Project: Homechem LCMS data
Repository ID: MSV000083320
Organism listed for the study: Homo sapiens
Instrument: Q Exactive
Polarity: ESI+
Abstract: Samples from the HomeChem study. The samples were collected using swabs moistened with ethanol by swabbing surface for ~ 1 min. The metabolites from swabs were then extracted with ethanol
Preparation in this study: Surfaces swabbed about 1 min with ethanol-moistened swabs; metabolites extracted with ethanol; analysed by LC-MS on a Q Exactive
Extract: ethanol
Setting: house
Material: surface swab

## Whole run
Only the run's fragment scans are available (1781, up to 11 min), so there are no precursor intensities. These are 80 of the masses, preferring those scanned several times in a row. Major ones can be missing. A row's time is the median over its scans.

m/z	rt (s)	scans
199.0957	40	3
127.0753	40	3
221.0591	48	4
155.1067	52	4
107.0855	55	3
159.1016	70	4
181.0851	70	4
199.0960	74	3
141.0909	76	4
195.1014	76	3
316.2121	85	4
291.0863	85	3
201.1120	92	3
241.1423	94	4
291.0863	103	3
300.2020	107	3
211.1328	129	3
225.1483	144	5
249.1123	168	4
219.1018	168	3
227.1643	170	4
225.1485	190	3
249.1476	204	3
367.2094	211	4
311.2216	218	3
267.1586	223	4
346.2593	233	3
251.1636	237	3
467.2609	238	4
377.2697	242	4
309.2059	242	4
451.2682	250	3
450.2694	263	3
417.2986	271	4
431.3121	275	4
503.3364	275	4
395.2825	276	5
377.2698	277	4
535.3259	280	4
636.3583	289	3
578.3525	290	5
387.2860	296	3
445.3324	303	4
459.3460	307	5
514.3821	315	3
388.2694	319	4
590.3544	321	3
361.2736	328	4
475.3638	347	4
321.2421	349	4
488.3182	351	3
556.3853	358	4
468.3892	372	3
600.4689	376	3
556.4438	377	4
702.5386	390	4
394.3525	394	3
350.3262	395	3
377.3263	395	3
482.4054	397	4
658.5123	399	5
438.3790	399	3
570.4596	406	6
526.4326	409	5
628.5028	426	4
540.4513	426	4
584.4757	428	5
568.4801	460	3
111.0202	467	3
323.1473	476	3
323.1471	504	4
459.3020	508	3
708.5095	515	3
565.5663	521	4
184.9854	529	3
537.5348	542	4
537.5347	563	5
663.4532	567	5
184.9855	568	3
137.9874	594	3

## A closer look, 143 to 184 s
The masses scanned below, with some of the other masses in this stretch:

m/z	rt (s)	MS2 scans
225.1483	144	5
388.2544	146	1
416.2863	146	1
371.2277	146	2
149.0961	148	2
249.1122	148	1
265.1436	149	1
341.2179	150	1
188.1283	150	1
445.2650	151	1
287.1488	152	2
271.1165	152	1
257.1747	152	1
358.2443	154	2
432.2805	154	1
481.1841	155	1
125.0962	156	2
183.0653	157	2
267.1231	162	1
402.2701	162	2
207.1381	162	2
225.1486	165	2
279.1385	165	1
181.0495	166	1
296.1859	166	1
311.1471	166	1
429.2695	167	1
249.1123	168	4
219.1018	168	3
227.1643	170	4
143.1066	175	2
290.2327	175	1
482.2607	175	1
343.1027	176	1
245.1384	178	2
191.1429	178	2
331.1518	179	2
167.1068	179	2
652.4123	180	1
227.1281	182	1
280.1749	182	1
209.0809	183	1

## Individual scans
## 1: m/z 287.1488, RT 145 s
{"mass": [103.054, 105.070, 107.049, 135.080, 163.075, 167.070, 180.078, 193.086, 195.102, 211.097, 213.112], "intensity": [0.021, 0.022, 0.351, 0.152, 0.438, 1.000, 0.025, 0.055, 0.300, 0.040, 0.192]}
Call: [M+H]+ of C14H22O6; best candidate, uncertain: COc1cc(CCCO)cc(OC)c1OC(CO)CO. Estimated probability 0.68.
Ranked candidates for C14H22O6 [M+H]+: COc1cc(CCCO)cc(OC)c1OC(CO)CO (0.68); something else (0.32)
Peaks: 107.049 C7H7O+; 135.080 C9H11O+; 167.070 C9H11O3+; 193.086 C11H13O3+; 195.102 C11H15O3+ (C3H8O3 lost); 213.112 C11H17O4+ (C3H6O2 lost)

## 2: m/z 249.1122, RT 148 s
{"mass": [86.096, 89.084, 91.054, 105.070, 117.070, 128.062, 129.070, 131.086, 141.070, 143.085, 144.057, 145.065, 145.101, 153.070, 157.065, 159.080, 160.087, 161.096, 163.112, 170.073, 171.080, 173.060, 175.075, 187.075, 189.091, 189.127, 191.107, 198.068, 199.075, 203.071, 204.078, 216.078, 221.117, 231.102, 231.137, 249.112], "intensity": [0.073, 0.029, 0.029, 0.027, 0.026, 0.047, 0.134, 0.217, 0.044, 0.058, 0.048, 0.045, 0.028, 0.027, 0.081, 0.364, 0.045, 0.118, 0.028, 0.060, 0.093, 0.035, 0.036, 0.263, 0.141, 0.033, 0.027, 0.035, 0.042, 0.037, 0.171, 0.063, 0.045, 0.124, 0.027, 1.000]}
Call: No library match. Formula: undetermined. Mass differences fit H2O to 231.102, CO to 221.117, C2H6O to 203.071, C2H4O2 to 189.091. Fragments with one fitting formula: 163.112 C11H15O+, 160.087 C9H10N3+, 145.101 C11H13+, 143.085 C11H11+, 141.070 C11H9+, 131.086 C10H11+, 129.070 C10H9+, 117.070 C9H9+, 105.070 C8H9+, 91.054 C7H7+, 86.096 C5H12N+. Possible markers: 86.096 (leucine or isoleucine immonium).

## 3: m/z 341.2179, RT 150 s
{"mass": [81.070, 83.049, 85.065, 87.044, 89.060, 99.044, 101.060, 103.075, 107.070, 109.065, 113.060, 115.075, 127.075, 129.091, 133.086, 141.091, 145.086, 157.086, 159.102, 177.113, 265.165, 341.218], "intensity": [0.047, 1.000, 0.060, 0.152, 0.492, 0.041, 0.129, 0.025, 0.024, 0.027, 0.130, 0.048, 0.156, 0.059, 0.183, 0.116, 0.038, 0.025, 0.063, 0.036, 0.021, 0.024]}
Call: [M+H]+ of C15H32O8; best candidate, uncertain: COCCOCCOCCOCCOCCOCCOCCO. Estimated probability 0.55. Class: Organooxygen compounds. A better scan would help confirm this.
Ranked candidates for C15H32O8 [M+H]+: COCCOCCOCCOCCOCCOCCOCCO (0.55); something else (0.45)
Peaks: 81.070 C6H9+; 83.049 C5H7O+; 85.065 C5H9O+; 87.044 C4H7O2+; 89.060 C4H9O2+; 99.044 C5H7O2+; 101.060 C5H9O2+; 113.060 C6H9O2+; 115.075 C6H11O2+; 127.075 C7H11O2+; 129.091 C7H13O2+; 133.086 C6H13O3+; 141.091 C8H13O2+; 159.102 C8H15O3+; 341.218 C15H33O8+ (precursor)

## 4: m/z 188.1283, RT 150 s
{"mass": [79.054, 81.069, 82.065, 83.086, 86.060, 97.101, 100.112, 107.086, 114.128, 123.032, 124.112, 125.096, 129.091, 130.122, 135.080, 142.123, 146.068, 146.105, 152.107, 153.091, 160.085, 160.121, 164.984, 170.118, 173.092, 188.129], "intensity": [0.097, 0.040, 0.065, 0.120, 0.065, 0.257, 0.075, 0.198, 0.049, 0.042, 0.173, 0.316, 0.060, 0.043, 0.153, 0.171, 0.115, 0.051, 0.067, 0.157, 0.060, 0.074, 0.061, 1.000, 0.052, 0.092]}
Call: [M+H]+ of C9H17NO3; best candidate, uncertain: 9-amino-9-oxononanoic acid, NC(=O)CCCCCCCC(=O)O. Estimated probability 0.51.
Ranked candidates for C9H17NO3 [M+H]+: 9-amino-9-oxononanoic acid, NC(=O)CCCCCCCC(=O)O (0.51); 8-amino-7-oxononanoic acid, CC(N)C(=O)CCCCCC(=O)O (0.07); 8-amino-2-methyl-8-oxooctanoic acid, CC(CCCCCC(N)=O)C(=O)O (0.05); something else (0.37)
Peaks: 79.054 C6H7+; 81.069 C6H9+; 82.065 C5H8N+; 83.086 C6H11+; 86.060 C4H8NO+; 97.101 C7H13+ (C2H5NO3 lost); 100.112 C6H14N+ (C3H4O3 lost); 107.086 C8H11+; 114.128 C7H16N+ (C2H2O3 lost); 124.112 C8H14N+ (CH2O2 + H2O lost); 125.096 C8H13O+ (CH5NO2 lost); 129.091 C7H13O2+ (C2H5NO lost); 130.122 C7H16NO+ (C2H2O2 lost); 135.080 C9H11O+ (2 H2O + NH3 lost); 142.123 C8H16NO+ (CH2O2 lost); 152.107 C9H14NO+ (2 H2O lost); 153.091 C9H13O2+ (H2O + NH3 lost); 170.118 C9H16NO2+ (H2O lost); 188.129 C9H18NO3+ (precursor)

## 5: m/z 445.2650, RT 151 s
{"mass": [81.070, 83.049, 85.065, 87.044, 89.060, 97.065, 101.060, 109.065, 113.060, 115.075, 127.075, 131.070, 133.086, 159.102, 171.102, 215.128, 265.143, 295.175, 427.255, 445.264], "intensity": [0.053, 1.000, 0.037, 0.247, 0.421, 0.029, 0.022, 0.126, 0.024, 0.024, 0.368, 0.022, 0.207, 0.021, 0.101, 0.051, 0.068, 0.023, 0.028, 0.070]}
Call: C19H41O11+; most likely C19H40O11 as [M+H]+. No structure assigned. Estimated probability 0.81.
Peaks: 81.070 C6H9+; 83.049 C5H7O+; 87.044 C4H7O2+; 89.060 C4H9O2+; 109.065 C7H9O+; 127.075 C7H11O2+; 133.086 C6H13O3+; 171.102 C9H15O3+; 215.128 C11H19O4+; 445.264 C19H41O11+ (precursor)

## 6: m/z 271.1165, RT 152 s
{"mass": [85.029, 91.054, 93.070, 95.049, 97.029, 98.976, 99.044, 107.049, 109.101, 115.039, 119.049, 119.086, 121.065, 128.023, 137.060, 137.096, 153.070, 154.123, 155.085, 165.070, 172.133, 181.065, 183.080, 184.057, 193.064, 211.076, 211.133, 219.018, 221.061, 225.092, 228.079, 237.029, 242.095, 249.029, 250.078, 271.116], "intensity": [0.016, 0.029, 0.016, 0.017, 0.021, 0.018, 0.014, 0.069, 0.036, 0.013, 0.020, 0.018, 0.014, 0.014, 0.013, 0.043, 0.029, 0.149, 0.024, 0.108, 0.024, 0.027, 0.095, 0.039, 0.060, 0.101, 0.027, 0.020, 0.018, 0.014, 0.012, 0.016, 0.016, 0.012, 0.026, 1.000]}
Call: Tentative composition C11H20NaO6+. This ion alone may not settle the call.

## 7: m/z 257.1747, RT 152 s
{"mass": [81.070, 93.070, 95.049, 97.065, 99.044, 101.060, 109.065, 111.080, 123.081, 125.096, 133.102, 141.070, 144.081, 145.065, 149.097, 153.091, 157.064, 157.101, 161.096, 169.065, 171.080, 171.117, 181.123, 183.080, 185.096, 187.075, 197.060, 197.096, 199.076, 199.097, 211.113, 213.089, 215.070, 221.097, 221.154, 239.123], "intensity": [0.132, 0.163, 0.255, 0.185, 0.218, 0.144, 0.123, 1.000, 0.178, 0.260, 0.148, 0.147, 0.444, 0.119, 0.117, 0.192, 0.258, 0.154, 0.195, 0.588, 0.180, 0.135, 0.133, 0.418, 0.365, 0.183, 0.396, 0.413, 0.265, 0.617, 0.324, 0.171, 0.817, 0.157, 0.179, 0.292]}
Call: The ion is C14H25O4+. A better scan would help confirm this.

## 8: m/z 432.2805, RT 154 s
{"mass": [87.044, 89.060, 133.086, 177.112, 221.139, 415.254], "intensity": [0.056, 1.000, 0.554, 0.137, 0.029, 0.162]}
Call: [M+NH4]+ of C18H38O10, probably Nonaethylene glycol, OCCOCCOCCOCCOCCOCCOCCOCCOCCO. Estimated probability 0.88. Class: Organooxygen compounds.
Ranked candidates for C18H38O10 [M+NH4]+: Nonaethylene glycol, OCCOCCOCCOCCOCCOCCOCCOCCOCCO (0.88); something else (0.12)
Peaks: 87.044 C4H7O2+; 89.060 C4H9O2+; 133.086 C6H13O3+; 177.112 C8H17O4+; 415.254 C18H39O10+ (NH3 lost)

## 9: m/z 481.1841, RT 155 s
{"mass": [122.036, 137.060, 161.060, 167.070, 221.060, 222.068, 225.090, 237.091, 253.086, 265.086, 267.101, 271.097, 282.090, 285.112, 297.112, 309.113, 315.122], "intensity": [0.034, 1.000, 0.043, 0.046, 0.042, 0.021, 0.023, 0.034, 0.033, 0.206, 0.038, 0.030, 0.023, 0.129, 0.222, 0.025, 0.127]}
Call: Tentative composition C27H29O8+. Estimated probability 0.86.
Peaks: 137.060 C8H9O2+; 161.060 C10H9O2+; 167.070 C9H11O3+; 221.060 C15H9O2+; 265.086 C17H13O3+; 285.112 C17H17O4+; 297.112 C18H17O4+; 315.122 C18H19O5+

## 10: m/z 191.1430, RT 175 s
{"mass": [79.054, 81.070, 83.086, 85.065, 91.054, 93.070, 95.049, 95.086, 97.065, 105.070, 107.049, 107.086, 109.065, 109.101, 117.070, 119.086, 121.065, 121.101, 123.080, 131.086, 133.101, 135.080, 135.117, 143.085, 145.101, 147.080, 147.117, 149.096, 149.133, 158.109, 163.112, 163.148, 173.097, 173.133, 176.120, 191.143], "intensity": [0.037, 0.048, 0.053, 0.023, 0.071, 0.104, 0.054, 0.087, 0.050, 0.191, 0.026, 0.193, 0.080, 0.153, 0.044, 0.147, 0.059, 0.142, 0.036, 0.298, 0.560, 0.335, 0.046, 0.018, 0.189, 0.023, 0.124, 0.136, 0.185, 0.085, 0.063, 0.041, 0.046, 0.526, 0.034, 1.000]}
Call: The ion is C13H19O+. Estimated probability 1.00.
Peaks: 79.054 C6H7+; 81.070 C6H9+; 83.086 C6H11+; 85.065 C5H9O+; 91.054 C7H7+; 93.070 C7H9+ (C6H10O lost); 95.049 C6H7O+ (C7H12 lost); 95.086 C7H11+ (C6H8O lost); 97.065 C6H9O+ (C7H10 lost); 105.070 C8H9+ (C5H10O lost); 107.049 C7H7O+ (C6H12 lost); 107.086 C8H11+ (C5H8O lost); 109.065 C7H9O+ (C6H10 lost); 109.101 C8H13+ (C5H6O lost); 117.070 C9H9+ (C4H10O lost); 119.086 C9H11+ (C4H8O lost); 121.065 C8H9O+ (C5H10 lost); 121.101 C9H13+ (C4H6O lost); 123.080 C8H11O+ (C5H8 lost); 131.086 C10H11+ (C3H8O lost); 133.101 C10H13+ (C3H6O lost); 135.080 C9H11O+ (C4H8 lost); 135.117 C10H15+ (C3H4O lost); 145.101 C11H13+ (C2H6O lost); 147.080 C10H11O+ (C3H8 lost); 147.117 C11H15+ (C2H4O lost); 149.096 C10H13O+ (C3H6 lost); 149.133 C11H17+ (C2H2O lost); 158.109 C12H14+•; 163.112 C11H15O+ (C2H4 lost); 163.148 C12H19+ (CO lost); 173.133 C13H17+ (H2O lost); 191.143 C13H19O+ (precursor)

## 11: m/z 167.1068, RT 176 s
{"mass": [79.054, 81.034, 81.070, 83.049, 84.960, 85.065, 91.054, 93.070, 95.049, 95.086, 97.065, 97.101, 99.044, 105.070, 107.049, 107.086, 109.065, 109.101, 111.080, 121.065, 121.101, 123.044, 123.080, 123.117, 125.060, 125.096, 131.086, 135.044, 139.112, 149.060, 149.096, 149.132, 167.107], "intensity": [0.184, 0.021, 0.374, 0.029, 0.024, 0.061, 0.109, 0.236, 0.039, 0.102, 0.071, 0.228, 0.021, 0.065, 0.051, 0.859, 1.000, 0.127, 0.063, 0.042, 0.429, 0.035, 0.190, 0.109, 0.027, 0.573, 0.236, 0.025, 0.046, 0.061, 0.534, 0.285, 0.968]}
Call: The ion is C10H15O2+. Estimated probability 1.00.
Peaks: 79.054 C6H7+ (C4H8O2 lost); 81.070 C6H9+ (C4H6O2 lost); 85.065 C5H9O+ (C5H6O lost); 91.054 C7H7+ (C3H8O2 lost); 93.070 C7H9+ (C3H6O2 lost); 95.086 C7H11+ (C3H4O2 lost); 97.065 C6H9O+ (C4H6O lost); 97.101 C7H13+ (C3H2O2 lost); 105.070 C8H9+ (C2H6O2 lost); 107.049 C7H7O+ (C3H8O lost); 107.086 C8H11+ (C2H4O2 lost); 109.065 C7H9O+ (C3H6O lost); 109.101 C8H13+ (C2H2O2 lost); 111.080 C7H11O+ (C3H4O lost); 121.065 C8H9O+ (C2H6O lost); 121.101 C9H13+ (CH2O2 lost); 123.080 C8H11O+ (C2H4O lost); 123.117 C9H15+ (CO2 lost); 125.096 C8H13O+ (C2H2O lost); 131.086 C10H11+ (2 H2O lost); 139.112 C9H15O+ (CO lost); 149.096 C10H13O+ (H2O lost); 167.107 C10H15O2+ (precursor)

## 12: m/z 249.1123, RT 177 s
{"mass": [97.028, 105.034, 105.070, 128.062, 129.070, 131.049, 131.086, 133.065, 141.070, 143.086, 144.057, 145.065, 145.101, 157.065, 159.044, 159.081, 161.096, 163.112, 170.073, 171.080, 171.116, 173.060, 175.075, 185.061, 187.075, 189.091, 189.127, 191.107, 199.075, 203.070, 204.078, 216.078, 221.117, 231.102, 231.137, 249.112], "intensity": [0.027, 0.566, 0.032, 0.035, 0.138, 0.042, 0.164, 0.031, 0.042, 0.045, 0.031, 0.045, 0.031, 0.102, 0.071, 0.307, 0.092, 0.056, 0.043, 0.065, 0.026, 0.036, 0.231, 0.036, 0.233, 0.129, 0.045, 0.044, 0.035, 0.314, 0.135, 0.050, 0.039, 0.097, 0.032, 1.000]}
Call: The ion is C14H17O4+. Estimated probability 1.00.
Peaks: 97.028 C5H5O2+; 105.034 C7H5O+; 105.070 C8H9+; 129.070 C10H9+; 131.049 C9H7O+; 131.086 C10H11+; 133.065 C9H9O+; 141.070 C11H9+; 143.086 C11H11+; 145.065 C10H9O+; 145.101 C11H13+; 157.065 C11H9O+ (C3H8O3 lost); 159.044 C10H7O2+ (C4H10O2 lost); 159.081 C11H11O+ (C3H6O3 lost); 161.096 C11H13O+ (C3H4O3 lost); 163.112 C11H15O+ (C3H2O3 lost); 171.080 C12H11O+ (C2H6O3 lost); 171.116 C13H15+ (CH2O4 lost); 173.060 C11H9O2+ (C3H8O2 lost); 175.075 C11H11O2+ (C3H6O2 lost); 185.061 C12H9O2+; 187.075 C12H11O2+ (C2H6O2 lost); 189.091 C12H13O2+ (C2H4O2 lost); 191.107 C12H15O2+ (C2H2O2 lost); 199.075 C13H11O2+; 203.070 C12H11O3+ (C2H6O lost); 204.078 C12H12O3+•; 221.117 C13H17O3+ (CO lost); 231.102 C14H15O3+ (H2O lost); 249.112 C14H17O4+ (precursor)

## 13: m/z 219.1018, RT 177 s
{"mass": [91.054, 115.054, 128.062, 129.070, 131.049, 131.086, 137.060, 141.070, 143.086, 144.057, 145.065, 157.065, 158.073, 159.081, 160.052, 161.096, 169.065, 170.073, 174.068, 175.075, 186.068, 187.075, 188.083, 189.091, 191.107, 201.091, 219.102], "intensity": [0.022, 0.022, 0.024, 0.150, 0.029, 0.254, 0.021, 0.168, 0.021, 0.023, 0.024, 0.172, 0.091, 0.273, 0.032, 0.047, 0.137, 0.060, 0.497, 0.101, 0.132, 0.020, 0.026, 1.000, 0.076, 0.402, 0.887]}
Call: The ion is C13H15O3+. Estimated probability 1.00.
Peaks: 129.070 C10H9+ (C3H6O3 lost); 131.086 C10H11+ (C3H4O3 lost); 141.070 C11H9+ (C2H6O3 lost); 157.065 C11H9O+ (C2H6O2 lost); 159.081 C11H11O+ (C2H4O2 lost); 161.096 C11H13O+ (C2H2O2 lost); 169.065 C12H9O+; 174.068 C11H10O2+•; 175.075 C11H11O2+ (C2H4O lost); 186.068 C12H10O2+•; 189.091 C12H13O2+ (CH2O lost); 191.107 C12H15O2+ (CO lost); 201.091 C13H13O2+ (H2O lost); 219.102 C13H15O3+ (precursor)

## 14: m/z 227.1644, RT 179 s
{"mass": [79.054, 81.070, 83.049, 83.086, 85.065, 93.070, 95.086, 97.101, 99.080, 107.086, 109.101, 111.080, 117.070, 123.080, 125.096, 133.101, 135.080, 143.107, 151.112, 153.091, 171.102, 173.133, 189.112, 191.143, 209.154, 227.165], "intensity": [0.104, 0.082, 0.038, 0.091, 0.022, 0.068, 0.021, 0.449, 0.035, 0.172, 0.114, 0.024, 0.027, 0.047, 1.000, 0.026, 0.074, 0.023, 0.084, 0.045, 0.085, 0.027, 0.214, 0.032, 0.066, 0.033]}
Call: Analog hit: a known compound | CC(=O)CCCCC(=O)CCCCC(=O)O | [M+H-H2O]+ | delta +16.0313 | +CH4. Ion formula C13H23O3+. The formula is firmer than the structure.
Peaks: 79.054 C6H7+; 81.070 C6H9+; 83.049 C5H7O+; 83.086 C6H11+; 85.065 C5H9O+; 93.070 C7H9+; 95.086 C7H11+; 97.101 C7H13+; 99.080 C6H11O+; 107.086 C8H11+; 109.101 C8H13+; 111.080 C7H11O+; 117.070 C9H9+; 125.096 C8H13O+; 133.101 C10H13+; 143.107 C8H15O2+ (C5H8O lost); 151.112 C10H15O+ (C3H8O2 lost); 153.091 C9H13O2+ (C4H10O lost); 173.133 C13H17+ (3 H2O lost); 191.143 C13H19O+ (2 H2O lost); 209.154 C13H21O2+ (H2O lost); 227.165 C13H23O3+ (precursor)

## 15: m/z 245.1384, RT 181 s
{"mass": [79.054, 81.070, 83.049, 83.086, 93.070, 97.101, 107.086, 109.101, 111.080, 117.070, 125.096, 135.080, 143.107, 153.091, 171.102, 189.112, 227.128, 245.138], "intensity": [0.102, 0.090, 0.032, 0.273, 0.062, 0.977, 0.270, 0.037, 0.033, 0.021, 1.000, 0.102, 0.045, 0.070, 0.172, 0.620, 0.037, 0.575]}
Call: The ion is C12H21O5+. Estimated probability 0.99.
Peaks: 79.054 C6H7+; 81.070 C6H9+; 83.086 C6H11+; 93.070 C7H9+; 97.101 C7H13+; 107.086 C8H11+; 125.096 C8H13O+; 135.080 C9H11O+; 143.107 C8H15O2+; 153.091 C9H13O2+ (C3H8O3 lost); 171.102 C9H15O3+ (C3H6O2 lost); 189.112 C9H17O4+ (C3H4O lost); 245.138 C12H21O5+ (precursor)

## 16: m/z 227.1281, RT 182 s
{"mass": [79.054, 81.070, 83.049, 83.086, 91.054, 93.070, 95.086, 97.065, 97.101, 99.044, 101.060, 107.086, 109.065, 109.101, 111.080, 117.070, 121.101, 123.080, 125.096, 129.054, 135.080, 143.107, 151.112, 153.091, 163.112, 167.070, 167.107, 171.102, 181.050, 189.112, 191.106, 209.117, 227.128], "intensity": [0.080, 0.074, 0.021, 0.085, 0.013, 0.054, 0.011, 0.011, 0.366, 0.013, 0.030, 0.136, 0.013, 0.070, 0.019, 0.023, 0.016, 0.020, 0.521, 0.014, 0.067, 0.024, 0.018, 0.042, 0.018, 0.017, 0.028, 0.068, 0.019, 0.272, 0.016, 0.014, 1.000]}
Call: The ion is C12H19O4+. Possibly formed in the source. Estimated probability 1.00.
Peaks: 79.054 C6H7+; 81.070 C6H9+; 83.049 C5H7O+; 83.086 C6H11+; 93.070 C7H9+; 97.101 C7H13+; 101.060 C5H9O2+; 107.086 C8H11+; 109.101 C8H13+; 117.070 C9H9+; 125.096 C8H13O+; 135.080 C9H11O+ (C3H8O3 lost); 143.107 C8H15O2+ (C4H4O2 lost); 153.091 C9H13O2+ (C3H6O2 lost); 167.107 C10H15O2+ (C2H4O2 lost); 171.102 C9H15O3+ (C3H4O lost); 189.112 C9H17O4+ (C3H2 lost); 227.128 C12H19O4+ (precursor)

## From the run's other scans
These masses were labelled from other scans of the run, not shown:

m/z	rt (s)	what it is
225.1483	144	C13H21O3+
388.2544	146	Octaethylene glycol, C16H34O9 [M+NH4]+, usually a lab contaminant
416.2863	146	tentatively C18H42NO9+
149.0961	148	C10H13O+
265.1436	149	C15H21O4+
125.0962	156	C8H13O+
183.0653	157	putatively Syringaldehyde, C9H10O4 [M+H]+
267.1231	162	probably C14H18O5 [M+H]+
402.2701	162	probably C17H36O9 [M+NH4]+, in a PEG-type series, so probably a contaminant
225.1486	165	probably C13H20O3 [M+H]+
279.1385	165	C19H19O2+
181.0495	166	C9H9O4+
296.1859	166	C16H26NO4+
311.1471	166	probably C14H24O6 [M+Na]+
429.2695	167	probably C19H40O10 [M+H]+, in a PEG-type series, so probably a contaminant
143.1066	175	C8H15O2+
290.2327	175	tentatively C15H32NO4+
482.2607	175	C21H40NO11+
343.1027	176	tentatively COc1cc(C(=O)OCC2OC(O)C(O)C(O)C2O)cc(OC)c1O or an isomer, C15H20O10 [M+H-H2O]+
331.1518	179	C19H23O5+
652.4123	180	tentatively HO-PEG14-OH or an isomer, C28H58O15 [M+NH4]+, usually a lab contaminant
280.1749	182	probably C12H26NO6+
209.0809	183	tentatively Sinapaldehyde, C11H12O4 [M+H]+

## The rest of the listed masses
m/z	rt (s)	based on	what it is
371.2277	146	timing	probably [M+H]+ of the molecule that gives 388.2544 (Octaethylene glycol), usually a lab contaminant
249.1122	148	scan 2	unknown
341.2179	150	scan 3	tentatively COCCOCCOCCOCCOCCOCCOCCO, C15H32O8 [M+H]+, usually a lab contaminant
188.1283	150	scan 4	tentatively 9-amino-9-oxononanoic acid, C9H17NO3 [M+H]+
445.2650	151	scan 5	probably C19H40O11 [M+H]+
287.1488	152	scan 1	tentatively COc1cc(CCCO)cc(OC)c1OC(CO)CO, C14H22O6 [M+H]+
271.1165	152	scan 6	tentatively C11H20NaO6+
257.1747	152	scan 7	probably C14H25O4+
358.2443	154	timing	probably [M+NH4]+ of the molecule that gives 341.2179 (tentatively COCCOCCOCCOCCOCCOCCOCCO), usually a lab contaminant
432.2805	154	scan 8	likely Nonaethylene glycol, C18H38O10 [M+NH4]+, usually a lab contaminant
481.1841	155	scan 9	tentatively C27H29O8+
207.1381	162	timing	probably [M+H-H2O]+ of the molecule that gives 225.1486 (C13H20O3)
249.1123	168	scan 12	C14H17O4+
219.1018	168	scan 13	C13H15O3+
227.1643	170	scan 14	C13H23O3+
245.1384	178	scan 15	C12H21O5+
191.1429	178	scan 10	C13H19O+
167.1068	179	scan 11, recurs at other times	C10H15O2+ (perhaps background, or a peak's tail)
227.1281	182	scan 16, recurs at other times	C12H19O4+ (perhaps background, or a peak's tail)

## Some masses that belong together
- At 146 s, 2 masses probably come from one molecule, Octaethylene glycol (C16H34O9), usually a lab contaminant: 388.2544 [M+NH4]+ and 371.2277 [M+H]+.
- At 150 s, 2 masses probably come from one molecule, tentatively COCCOCCOCCOCCOCCOCCOCCO (C15H32O8), usually a lab contaminant: 341.2179 [M+H]+ and 358.2443 [M+NH4]+.
- At 165 s, 2 masses probably come from one molecule, C13H20O3: 225.1486 [M+H]+ and 207.1381 [M+H-H2O]+.